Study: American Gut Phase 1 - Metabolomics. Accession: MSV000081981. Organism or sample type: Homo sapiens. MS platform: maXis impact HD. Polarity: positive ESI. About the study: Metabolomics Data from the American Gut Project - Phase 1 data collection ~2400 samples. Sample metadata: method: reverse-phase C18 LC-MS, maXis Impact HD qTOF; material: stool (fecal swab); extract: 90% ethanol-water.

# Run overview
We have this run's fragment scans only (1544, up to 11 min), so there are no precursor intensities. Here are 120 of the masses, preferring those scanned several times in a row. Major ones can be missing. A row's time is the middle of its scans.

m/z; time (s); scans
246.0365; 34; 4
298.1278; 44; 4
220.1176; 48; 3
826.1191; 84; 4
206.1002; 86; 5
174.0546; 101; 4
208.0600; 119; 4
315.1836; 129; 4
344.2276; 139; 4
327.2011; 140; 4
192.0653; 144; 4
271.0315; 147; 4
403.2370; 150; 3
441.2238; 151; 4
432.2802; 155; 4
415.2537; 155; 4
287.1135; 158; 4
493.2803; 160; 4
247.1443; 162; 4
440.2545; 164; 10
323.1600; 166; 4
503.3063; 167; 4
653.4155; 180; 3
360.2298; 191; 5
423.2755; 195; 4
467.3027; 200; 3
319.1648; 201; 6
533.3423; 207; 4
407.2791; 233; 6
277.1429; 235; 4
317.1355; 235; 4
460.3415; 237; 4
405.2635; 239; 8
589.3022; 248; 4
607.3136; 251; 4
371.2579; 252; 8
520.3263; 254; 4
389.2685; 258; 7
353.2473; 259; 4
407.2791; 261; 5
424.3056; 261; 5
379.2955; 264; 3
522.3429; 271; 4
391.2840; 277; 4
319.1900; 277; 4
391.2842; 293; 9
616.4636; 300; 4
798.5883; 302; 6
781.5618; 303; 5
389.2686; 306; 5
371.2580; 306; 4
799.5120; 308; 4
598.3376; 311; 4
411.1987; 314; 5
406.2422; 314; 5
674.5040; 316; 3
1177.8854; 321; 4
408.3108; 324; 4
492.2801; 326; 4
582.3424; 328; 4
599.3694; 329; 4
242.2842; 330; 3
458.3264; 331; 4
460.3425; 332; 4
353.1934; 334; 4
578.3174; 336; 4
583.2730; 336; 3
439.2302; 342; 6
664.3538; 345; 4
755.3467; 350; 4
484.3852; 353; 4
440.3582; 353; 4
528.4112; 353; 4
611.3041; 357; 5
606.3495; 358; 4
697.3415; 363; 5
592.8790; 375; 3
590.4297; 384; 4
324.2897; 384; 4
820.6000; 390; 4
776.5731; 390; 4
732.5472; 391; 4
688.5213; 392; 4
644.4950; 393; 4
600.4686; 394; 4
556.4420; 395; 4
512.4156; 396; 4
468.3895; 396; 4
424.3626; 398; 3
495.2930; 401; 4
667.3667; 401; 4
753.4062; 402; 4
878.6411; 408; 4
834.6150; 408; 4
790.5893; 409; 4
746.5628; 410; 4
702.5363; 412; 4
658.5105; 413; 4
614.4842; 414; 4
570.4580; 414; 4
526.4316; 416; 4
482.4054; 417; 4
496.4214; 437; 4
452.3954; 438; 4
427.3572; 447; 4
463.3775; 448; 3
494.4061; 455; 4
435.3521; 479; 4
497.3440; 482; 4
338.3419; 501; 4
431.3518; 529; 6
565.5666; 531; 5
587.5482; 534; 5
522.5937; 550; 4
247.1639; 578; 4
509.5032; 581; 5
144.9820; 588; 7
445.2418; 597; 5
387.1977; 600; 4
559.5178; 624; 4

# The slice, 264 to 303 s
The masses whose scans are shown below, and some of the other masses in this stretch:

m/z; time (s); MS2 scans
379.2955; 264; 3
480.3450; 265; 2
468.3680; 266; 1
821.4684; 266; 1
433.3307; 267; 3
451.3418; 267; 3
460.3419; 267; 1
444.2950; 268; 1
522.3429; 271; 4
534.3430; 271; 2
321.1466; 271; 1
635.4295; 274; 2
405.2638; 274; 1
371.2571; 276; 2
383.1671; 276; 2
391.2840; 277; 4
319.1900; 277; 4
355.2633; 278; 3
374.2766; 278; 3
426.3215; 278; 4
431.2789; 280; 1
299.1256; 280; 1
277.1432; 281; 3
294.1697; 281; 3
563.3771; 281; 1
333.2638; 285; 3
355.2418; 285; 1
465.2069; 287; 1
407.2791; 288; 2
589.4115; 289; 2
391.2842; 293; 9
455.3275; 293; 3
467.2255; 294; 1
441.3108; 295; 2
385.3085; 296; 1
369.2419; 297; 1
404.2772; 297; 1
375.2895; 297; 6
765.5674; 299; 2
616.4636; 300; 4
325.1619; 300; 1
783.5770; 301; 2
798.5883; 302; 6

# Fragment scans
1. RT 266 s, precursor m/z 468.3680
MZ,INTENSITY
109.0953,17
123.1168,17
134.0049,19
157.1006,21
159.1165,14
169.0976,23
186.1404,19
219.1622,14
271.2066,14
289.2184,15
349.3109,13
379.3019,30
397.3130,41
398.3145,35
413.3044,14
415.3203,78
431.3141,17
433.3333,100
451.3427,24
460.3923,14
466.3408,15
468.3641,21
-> The ion is C27H50NO5+.

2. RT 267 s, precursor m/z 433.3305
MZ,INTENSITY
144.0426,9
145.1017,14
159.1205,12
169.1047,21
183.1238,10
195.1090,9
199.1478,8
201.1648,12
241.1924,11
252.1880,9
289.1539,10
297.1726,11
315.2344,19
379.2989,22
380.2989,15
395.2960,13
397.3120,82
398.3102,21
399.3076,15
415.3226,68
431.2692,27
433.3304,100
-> The ion is C27H45O4+. Estimated probability 0.94.
Assigned peaks: m/z 145.1017 C11H13+; m/z 199.1478 C15H19+; m/z 201.1648 C15H21+; m/z 379.2989 C27H39O+ (loss of 3 H2O); m/z 397.3120 C27H41O2+ (loss of 2 H2O); m/z 415.3226 C27H43O3+ (loss of H2O); m/z 433.3304 C27H45O4+ (precursor)

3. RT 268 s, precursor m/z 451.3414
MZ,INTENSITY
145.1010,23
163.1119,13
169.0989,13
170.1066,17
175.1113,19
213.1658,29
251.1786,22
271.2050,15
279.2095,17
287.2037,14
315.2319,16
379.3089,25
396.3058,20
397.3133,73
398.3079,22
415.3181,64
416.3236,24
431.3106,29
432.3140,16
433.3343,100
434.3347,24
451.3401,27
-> Tentative composition C27H47O5+.

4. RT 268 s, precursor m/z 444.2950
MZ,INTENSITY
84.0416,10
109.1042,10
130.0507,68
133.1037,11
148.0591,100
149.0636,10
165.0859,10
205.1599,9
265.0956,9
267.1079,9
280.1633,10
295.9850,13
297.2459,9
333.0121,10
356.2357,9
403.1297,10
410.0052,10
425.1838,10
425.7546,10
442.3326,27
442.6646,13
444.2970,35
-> Likely formula C23H41NO7 ([M+H]+, ion C23H42NO7+).

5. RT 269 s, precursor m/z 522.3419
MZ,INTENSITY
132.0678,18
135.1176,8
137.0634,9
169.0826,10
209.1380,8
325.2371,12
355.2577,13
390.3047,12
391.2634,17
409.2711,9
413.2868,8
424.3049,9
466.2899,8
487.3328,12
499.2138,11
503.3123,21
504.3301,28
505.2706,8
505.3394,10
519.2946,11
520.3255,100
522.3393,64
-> Tentative composition C29H48NO7+.

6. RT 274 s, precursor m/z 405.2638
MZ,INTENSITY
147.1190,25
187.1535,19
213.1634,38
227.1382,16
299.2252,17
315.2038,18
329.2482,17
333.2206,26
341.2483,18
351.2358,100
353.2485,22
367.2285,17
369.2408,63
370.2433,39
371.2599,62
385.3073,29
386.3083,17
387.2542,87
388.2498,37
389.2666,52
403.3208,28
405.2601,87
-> Neutral losses: H2O to 387.2542, CH2O2 + H2O to 341.2483.

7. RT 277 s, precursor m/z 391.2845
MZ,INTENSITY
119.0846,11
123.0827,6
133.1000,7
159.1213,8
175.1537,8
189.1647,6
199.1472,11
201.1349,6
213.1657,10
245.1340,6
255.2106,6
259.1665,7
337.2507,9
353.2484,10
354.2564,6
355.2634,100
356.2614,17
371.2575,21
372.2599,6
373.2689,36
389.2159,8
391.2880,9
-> The ion is C24H39O4+. Estimated probability 1.00. Class: Steroids and steroid derivatives. Possibly formed in the source.
Assigned peaks: m/z 119.0846 C9H11+; m/z 189.1647 C14H21+; m/z 199.1472 C15H19+ (loss of C9H20O4); m/z 255.2106 C19H27+ (loss of C5H12O4); m/z 337.2507 C24H33O+ (loss of 3 H2O); m/z 355.2634 C24H35O2+ (loss of 2 H2O); m/z 391.2880 C24H39O4+ (precursor)

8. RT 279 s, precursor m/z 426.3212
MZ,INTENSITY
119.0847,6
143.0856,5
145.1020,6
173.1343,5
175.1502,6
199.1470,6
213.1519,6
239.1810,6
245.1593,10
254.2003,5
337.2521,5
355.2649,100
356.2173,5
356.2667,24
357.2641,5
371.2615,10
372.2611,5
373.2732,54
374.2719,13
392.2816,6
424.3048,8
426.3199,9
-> Tentative: cholic acid (C24H40O5, [M+NH4]+), C1C(O)CCC2(C)C1CC(O)C1C2CC(O)C2(C)C(C(C)CCC(=O)O)CCC12, or a close isomer.
Assigned peaks: m/z 119.0847 C9H11+; m/z 143.0856 C11H11+; m/z 145.1020 C11H13+; m/z 199.1470 C15H19+; m/z 337.2521 C24H33O+; m/z 355.2649 C24H35O2+; m/z 373.2732 C24H37O3+ (loss of 2 H2O + NH3); m/z 426.3199 C24H44NO5+ (precursor)

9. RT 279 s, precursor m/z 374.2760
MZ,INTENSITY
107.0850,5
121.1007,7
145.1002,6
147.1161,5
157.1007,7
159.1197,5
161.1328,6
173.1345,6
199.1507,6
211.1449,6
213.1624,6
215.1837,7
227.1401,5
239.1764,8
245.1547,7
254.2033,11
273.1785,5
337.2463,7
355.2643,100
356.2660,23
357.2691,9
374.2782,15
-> Tentative composition C24H37O3+. What was isolated is the M+1 isotope of that ion. Estimated probability 0.65.

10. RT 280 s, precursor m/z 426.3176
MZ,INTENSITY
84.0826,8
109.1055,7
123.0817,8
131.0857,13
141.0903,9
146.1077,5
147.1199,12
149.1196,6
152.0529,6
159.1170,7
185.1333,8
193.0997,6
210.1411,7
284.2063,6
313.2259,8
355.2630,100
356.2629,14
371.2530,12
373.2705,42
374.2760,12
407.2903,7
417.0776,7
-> Low-mass fragments fit 159.1170 C12H15+, 131.0857 C10H11+.

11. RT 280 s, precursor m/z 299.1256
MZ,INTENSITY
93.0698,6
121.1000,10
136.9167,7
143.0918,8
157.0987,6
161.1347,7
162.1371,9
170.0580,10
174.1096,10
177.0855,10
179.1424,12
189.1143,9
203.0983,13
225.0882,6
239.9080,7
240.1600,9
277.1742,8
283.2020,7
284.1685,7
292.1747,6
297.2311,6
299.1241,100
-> Tentative composition C16H20NaO4+.

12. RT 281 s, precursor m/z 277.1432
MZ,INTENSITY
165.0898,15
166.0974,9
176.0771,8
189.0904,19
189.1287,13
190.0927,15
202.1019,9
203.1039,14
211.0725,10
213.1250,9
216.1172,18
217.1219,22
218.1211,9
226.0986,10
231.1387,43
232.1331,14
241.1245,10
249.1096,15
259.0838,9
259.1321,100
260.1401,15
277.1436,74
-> The ion is C16H21O4+. Estimated probability 0.98.
Assigned peaks: m/z 189.0904 C12H13O2+ (loss of C4H8O2); m/z 217.1219 C14H17O2+ (loss of C2H4O2); m/z 231.1387 C15H19O2+ (loss of CH2O2); m/z 259.1321 C16H19O3+ (loss of H2O); m/z 260.1401 C16H20O3+•; m/z 277.1436 C16H21O4+ (precursor)

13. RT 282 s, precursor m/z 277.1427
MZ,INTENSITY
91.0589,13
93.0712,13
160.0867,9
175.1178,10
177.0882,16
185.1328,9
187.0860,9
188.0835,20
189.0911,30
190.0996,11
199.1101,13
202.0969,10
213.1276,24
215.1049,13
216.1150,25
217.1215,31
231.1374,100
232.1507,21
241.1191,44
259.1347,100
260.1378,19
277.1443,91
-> Tentative composition C16H21O4+.

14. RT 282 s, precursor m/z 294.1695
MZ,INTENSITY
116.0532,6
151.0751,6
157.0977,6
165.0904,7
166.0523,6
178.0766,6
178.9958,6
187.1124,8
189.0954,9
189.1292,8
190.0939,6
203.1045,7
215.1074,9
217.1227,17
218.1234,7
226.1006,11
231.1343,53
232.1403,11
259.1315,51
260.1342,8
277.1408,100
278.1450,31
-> Tentative composition C16H24NO4+.

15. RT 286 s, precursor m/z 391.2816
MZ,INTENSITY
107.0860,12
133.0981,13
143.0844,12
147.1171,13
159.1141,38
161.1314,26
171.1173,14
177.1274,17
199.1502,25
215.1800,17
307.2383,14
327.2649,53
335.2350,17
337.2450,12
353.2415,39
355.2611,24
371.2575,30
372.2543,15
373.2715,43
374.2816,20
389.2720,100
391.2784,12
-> Tentative composition C22H40NaO4+.

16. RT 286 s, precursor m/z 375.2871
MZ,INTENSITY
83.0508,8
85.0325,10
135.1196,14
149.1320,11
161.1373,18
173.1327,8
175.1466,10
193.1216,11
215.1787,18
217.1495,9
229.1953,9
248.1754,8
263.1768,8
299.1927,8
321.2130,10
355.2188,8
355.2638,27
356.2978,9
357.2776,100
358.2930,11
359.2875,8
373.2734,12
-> Tentative composition C24H39O3+. Estimated probability 0.68. Class: Steroids and steroid derivatives.
Assigned peaks: m/z 149.1320 C11H17+; m/z 173.1327 C13H17+; m/z 193.1216 C12H17O2+ (loss of C12H22O); m/z 215.1787 C16H23+ (loss of C8H16O3); m/z 229.1953 C17H25+ (loss of C7H14O3); m/z 357.2776 C24H37O2+ (loss of H2O)

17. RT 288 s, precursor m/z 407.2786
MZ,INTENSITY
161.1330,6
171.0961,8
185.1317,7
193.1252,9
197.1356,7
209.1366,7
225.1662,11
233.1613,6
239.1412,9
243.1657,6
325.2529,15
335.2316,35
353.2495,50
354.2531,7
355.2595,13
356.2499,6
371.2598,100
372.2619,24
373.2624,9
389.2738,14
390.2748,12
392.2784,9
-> Likely formula C24H38O5 ([M+H]+, ion C24H39O5+). Estimated probability 0.72.
Assigned peaks: m/z 161.1330 C12H17+; m/z 185.1317 C14H17+; m/z 325.2529 C23H33O+; m/z 353.2495 C24H33O2+ (loss of 3 H2O); m/z 371.2598 C24H35O3+ (loss of 2 H2O); m/z 390.2748 C24H38O4+•

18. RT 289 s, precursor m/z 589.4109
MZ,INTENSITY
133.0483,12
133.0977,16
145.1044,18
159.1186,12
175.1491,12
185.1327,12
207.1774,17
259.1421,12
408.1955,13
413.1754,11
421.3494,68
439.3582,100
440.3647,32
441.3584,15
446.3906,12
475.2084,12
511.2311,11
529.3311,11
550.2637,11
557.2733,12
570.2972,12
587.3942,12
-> The ion is C35H57O7+.

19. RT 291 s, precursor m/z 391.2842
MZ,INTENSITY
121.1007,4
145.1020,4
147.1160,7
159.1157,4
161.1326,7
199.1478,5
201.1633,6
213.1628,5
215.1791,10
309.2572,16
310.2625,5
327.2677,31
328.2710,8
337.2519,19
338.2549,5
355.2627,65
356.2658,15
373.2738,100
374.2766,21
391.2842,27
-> The ion is C24H39O4+. Estimated probability 1.00.
Assigned peaks: m/z 121.1007 C9H13+; m/z 145.1020 C11H13+; m/z 147.1160 C11H15+; m/z 161.1326 C12H17+; m/z 199.1478 C15H19+ (loss of C9H20O4); m/z 201.1633 C15H21+ (loss of C9H18O4); m/z 213.1628 C16H21+ (loss of C8H18O4); m/z 215.1791 C16H23+ (loss of C8H16O4); m/z 309.2572 C23H33+; m/z 327.2677 C23H35O+ (loss of CH2O2 + H2O); m/z 337.2519 C24H33O+ (loss of 3 H2O); m/z 355.2627 C24H35O2+ (loss of 2 H2O); m/z 373.2738 C24H37O3+ (loss of H2O); m/z 391.2842 C24H39O4+ (precursor)

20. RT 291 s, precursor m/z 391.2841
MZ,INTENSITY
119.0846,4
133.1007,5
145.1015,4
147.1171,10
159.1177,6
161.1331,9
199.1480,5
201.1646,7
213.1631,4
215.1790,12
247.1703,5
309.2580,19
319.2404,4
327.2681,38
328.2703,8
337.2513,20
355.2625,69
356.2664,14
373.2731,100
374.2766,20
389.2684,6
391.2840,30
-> The ion is C24H39O4+. Estimated probability 1.00. Class: Steroids and steroid derivatives.
Assigned peaks: m/z 133.1007 C10H13+; m/z 145.1015 C11H13+; m/z 147.1171 C11H15+; m/z 159.1177 C12H15+; m/z 161.1331 C12H17+; m/z 199.1480 C15H19+ (loss of C9H20O4); m/z 201.1646 C15H21+ (loss of C9H18O4); m/z 213.1631 C16H21+ (loss of C8H18O4); m/z 215.1790 C16H23+ (loss of C8H16O4); m/z 247.1703 C16H23O2+ (loss of C8H16O2); m/z 309.2580 C23H33+; m/z 319.2404 C24H31+; m/z 327.2681 C23H35O+ (loss of CH2O2 + H2O); m/z 337.2513 C24H33O+ (loss of 3 H2O); m/z 355.2625 C24H35O2+ (loss of 2 H2O); m/z 373.2731 C24H37O3+ (loss of H2O); m/z 391.2840 C24H39O4+ (precursor)

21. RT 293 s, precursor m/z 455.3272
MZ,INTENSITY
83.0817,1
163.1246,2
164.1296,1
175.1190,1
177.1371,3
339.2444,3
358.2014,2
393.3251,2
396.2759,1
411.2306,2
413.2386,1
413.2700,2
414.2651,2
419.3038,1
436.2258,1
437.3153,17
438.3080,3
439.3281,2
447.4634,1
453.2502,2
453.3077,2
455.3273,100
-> Tentative composition C28H43N2O3+. Estimated probability 0.61.
Assigned peaks: m/z 339.2444 C22H31N2O+ (loss of C6H12O2); m/z 393.3251 C27H41N2+ (loss of CH2O3); m/z 419.3038 C28H39N2O+ (loss of 2 H2O); m/z 437.3153 C28H41N2O2+ (loss of H2O); m/z 455.3273 C28H43N2O3+ (precursor)

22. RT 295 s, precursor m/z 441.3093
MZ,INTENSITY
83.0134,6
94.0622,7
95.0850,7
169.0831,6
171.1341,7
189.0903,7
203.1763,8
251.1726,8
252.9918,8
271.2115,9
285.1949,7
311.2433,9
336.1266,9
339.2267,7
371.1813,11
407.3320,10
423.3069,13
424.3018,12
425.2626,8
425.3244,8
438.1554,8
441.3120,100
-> Tentative composition C27H41N2O3+. This scan alone may not settle the call.

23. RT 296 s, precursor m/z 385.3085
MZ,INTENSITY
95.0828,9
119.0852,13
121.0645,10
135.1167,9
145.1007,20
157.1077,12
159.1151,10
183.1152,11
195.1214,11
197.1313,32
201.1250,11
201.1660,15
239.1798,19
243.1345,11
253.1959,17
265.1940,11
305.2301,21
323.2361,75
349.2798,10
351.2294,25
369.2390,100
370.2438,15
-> Low-mass fragments fit 157.1077 C6H13N4O+, 145.1007 C11H13+, 135.1167 C10H15+, 119.0852 C9H11+.

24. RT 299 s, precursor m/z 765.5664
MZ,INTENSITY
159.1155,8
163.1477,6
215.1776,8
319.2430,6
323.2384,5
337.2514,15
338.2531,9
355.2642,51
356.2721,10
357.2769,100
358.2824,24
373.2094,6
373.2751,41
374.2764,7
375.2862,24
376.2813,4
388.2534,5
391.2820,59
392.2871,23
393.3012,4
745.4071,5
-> Tentative composition C48H77O7+. Another ion of the same compound would help confirm this. Estimated probability 0.76.
Assigned peaks: m/z 163.1477 C12H19+; m/z 319.2430 C24H31+; m/z 323.2384 C23H31O+; m/z 337.2514 C24H33O+; m/z 355.2642 C24H35O2+; m/z 356.2721 C24H36O2+•; m/z 357.2769 C24H37O2+; m/z 373.2751 C24H37O3+; m/z 391.2820 C24H39O4+; m/z 393.3012 C24H41O4+

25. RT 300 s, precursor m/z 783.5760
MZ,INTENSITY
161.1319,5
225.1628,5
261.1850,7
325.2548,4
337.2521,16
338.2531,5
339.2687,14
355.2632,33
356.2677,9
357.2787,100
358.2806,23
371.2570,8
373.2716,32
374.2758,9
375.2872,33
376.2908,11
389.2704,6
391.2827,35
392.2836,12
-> Tentatively CC(CCC(=O)O)C1CCC2C3C(O)CC4CC(OC(=O)CCC(C)C5CCC6C7C(O)CC8CC(O)CCC8(C)C7CC(O)C56C)CCC4(C)C3CCC12C or a related isomer (C48H78O8, [M+H]+). Estimated probability 0.51.
Assigned peaks: m/z 161.1319 C12H17+; m/z 225.1628 C17H21+; m/z 261.1850 C17H25O2+; m/z 325.2548 C23H33O+; m/z 337.2521 C24H33O+; m/z 339.2687 C24H35O+; m/z 355.2632 C24H35O2+; m/z 357.2787 C24H37O2+; m/z 371.2570 C24H35O3+; m/z 373.2716 C24H37O3+; m/z 375.2872 C24H39O3+; m/z 389.2704 C24H37O4+; m/z 391.2827 C24H39O4+
Chance of each structure for C48H78O8 [M+H]+: CC(CCC(=O)O)C1CCC2C3C(O)CC4CC(OC(=O)CCC(C)C5CCC6C7C(O)CC8CC(O)CCC8(C)C7CC(O)C56C)CCC4(C)C3CCC12C (38%); CC(CCC(=O)OC1CCC2(C)C(C1)CC(O)C1C2CC(O)C2(C)C(C(C)CCC(=O)O)CCC12)C1CCC2C3CCC4CC(O)CCC4(C)C3CC(O)C12C (10%); CC(CCC(=O)OC1CCC2(C)C(C1)CC(O)C1C2CC(O)C2(C)C(C(C)CCC(=O)O)CCC12)C1CCC2C3C(O)CC4CC(O)CCC4(C)C3CCC12C (7%); something else (45%)

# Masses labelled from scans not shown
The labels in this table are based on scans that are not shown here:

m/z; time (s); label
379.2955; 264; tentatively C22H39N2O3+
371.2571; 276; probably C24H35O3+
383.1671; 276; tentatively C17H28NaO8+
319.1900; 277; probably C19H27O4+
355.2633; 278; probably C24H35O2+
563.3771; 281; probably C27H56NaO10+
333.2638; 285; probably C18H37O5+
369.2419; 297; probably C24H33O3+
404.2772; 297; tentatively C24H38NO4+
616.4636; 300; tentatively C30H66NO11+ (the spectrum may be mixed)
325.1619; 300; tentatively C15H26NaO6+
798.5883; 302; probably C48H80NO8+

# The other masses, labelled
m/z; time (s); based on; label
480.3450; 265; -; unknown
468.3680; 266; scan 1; probably C27H50NO5+
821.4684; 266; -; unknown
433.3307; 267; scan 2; C27H45O4+
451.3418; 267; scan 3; tentatively C27H47O5+
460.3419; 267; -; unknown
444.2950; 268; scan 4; probably C23H41NO7 [M+H]+
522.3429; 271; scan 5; tentatively C29H48NO7+
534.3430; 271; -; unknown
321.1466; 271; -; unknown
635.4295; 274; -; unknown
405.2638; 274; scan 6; unknown
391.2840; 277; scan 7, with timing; probably [M+H-H2O]+ of the molecule that gives 426.3215 (tentatively cholic acid or an isomer)
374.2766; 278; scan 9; perhaps an isotope peak of C24H37O3+
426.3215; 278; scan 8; tentatively cholic acid or an isomer, C24H40O5 [M+NH4]+
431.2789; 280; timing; probably [M+Na]+ of the molecule that gives 426.3215 (tentatively cholic acid or an isomer)
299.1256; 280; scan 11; tentatively C16H20NaO4+
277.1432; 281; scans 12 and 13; C16H21O4+
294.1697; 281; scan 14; tentatively C16H24NO4+
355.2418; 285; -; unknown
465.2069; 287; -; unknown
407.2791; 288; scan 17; probably C24H38O5 [M+H]+
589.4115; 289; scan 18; probably C35H57O7+
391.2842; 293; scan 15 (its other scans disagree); tentatively C22H40NaO4+
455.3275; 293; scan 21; tentatively C28H43N2O3+
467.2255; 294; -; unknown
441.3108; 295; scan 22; tentatively C27H41N2O3+
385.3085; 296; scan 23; unknown
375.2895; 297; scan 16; tentatively C24H39O3+
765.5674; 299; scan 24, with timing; probably [M+H-H2O]+ of the molecule that gives 783.5770 (C48H78O8)
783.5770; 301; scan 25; tentatively CC(CCC(=O)O)C1CCC2C3C(O)CC4CC(OC(=O)CCC(C)C5CCC6C7C(O)CC8CC(O)CCC8(C)C7CC(O)C56C)CCC4(C)C3CCC12C or an isomer, C48H78O8 [M+H]+

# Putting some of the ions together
- At 278 s, 3 masses probably come from one molecule, tentatively cholic acid or an isomer (C24H40O5): 426.3215 [M+NH4]+, 431.2789 [M+Na]+ and 391.2840 [M+H-H2O]+.
- At 301 s, 2 masses probably come from one molecule, tentatively CC(CCC(=O)O)C1CCC2C3C(O)CC4CC(OC(=O)CCC(C)C5CCC6C7C(O)CC8CC(O)CCC8(C)C7CC(O)C56C)CCC4(C)C3CCC12C or an isomer (C48H78O8): 783.5770 [M+H]+ and 765.5674 [M+H-H2O]+.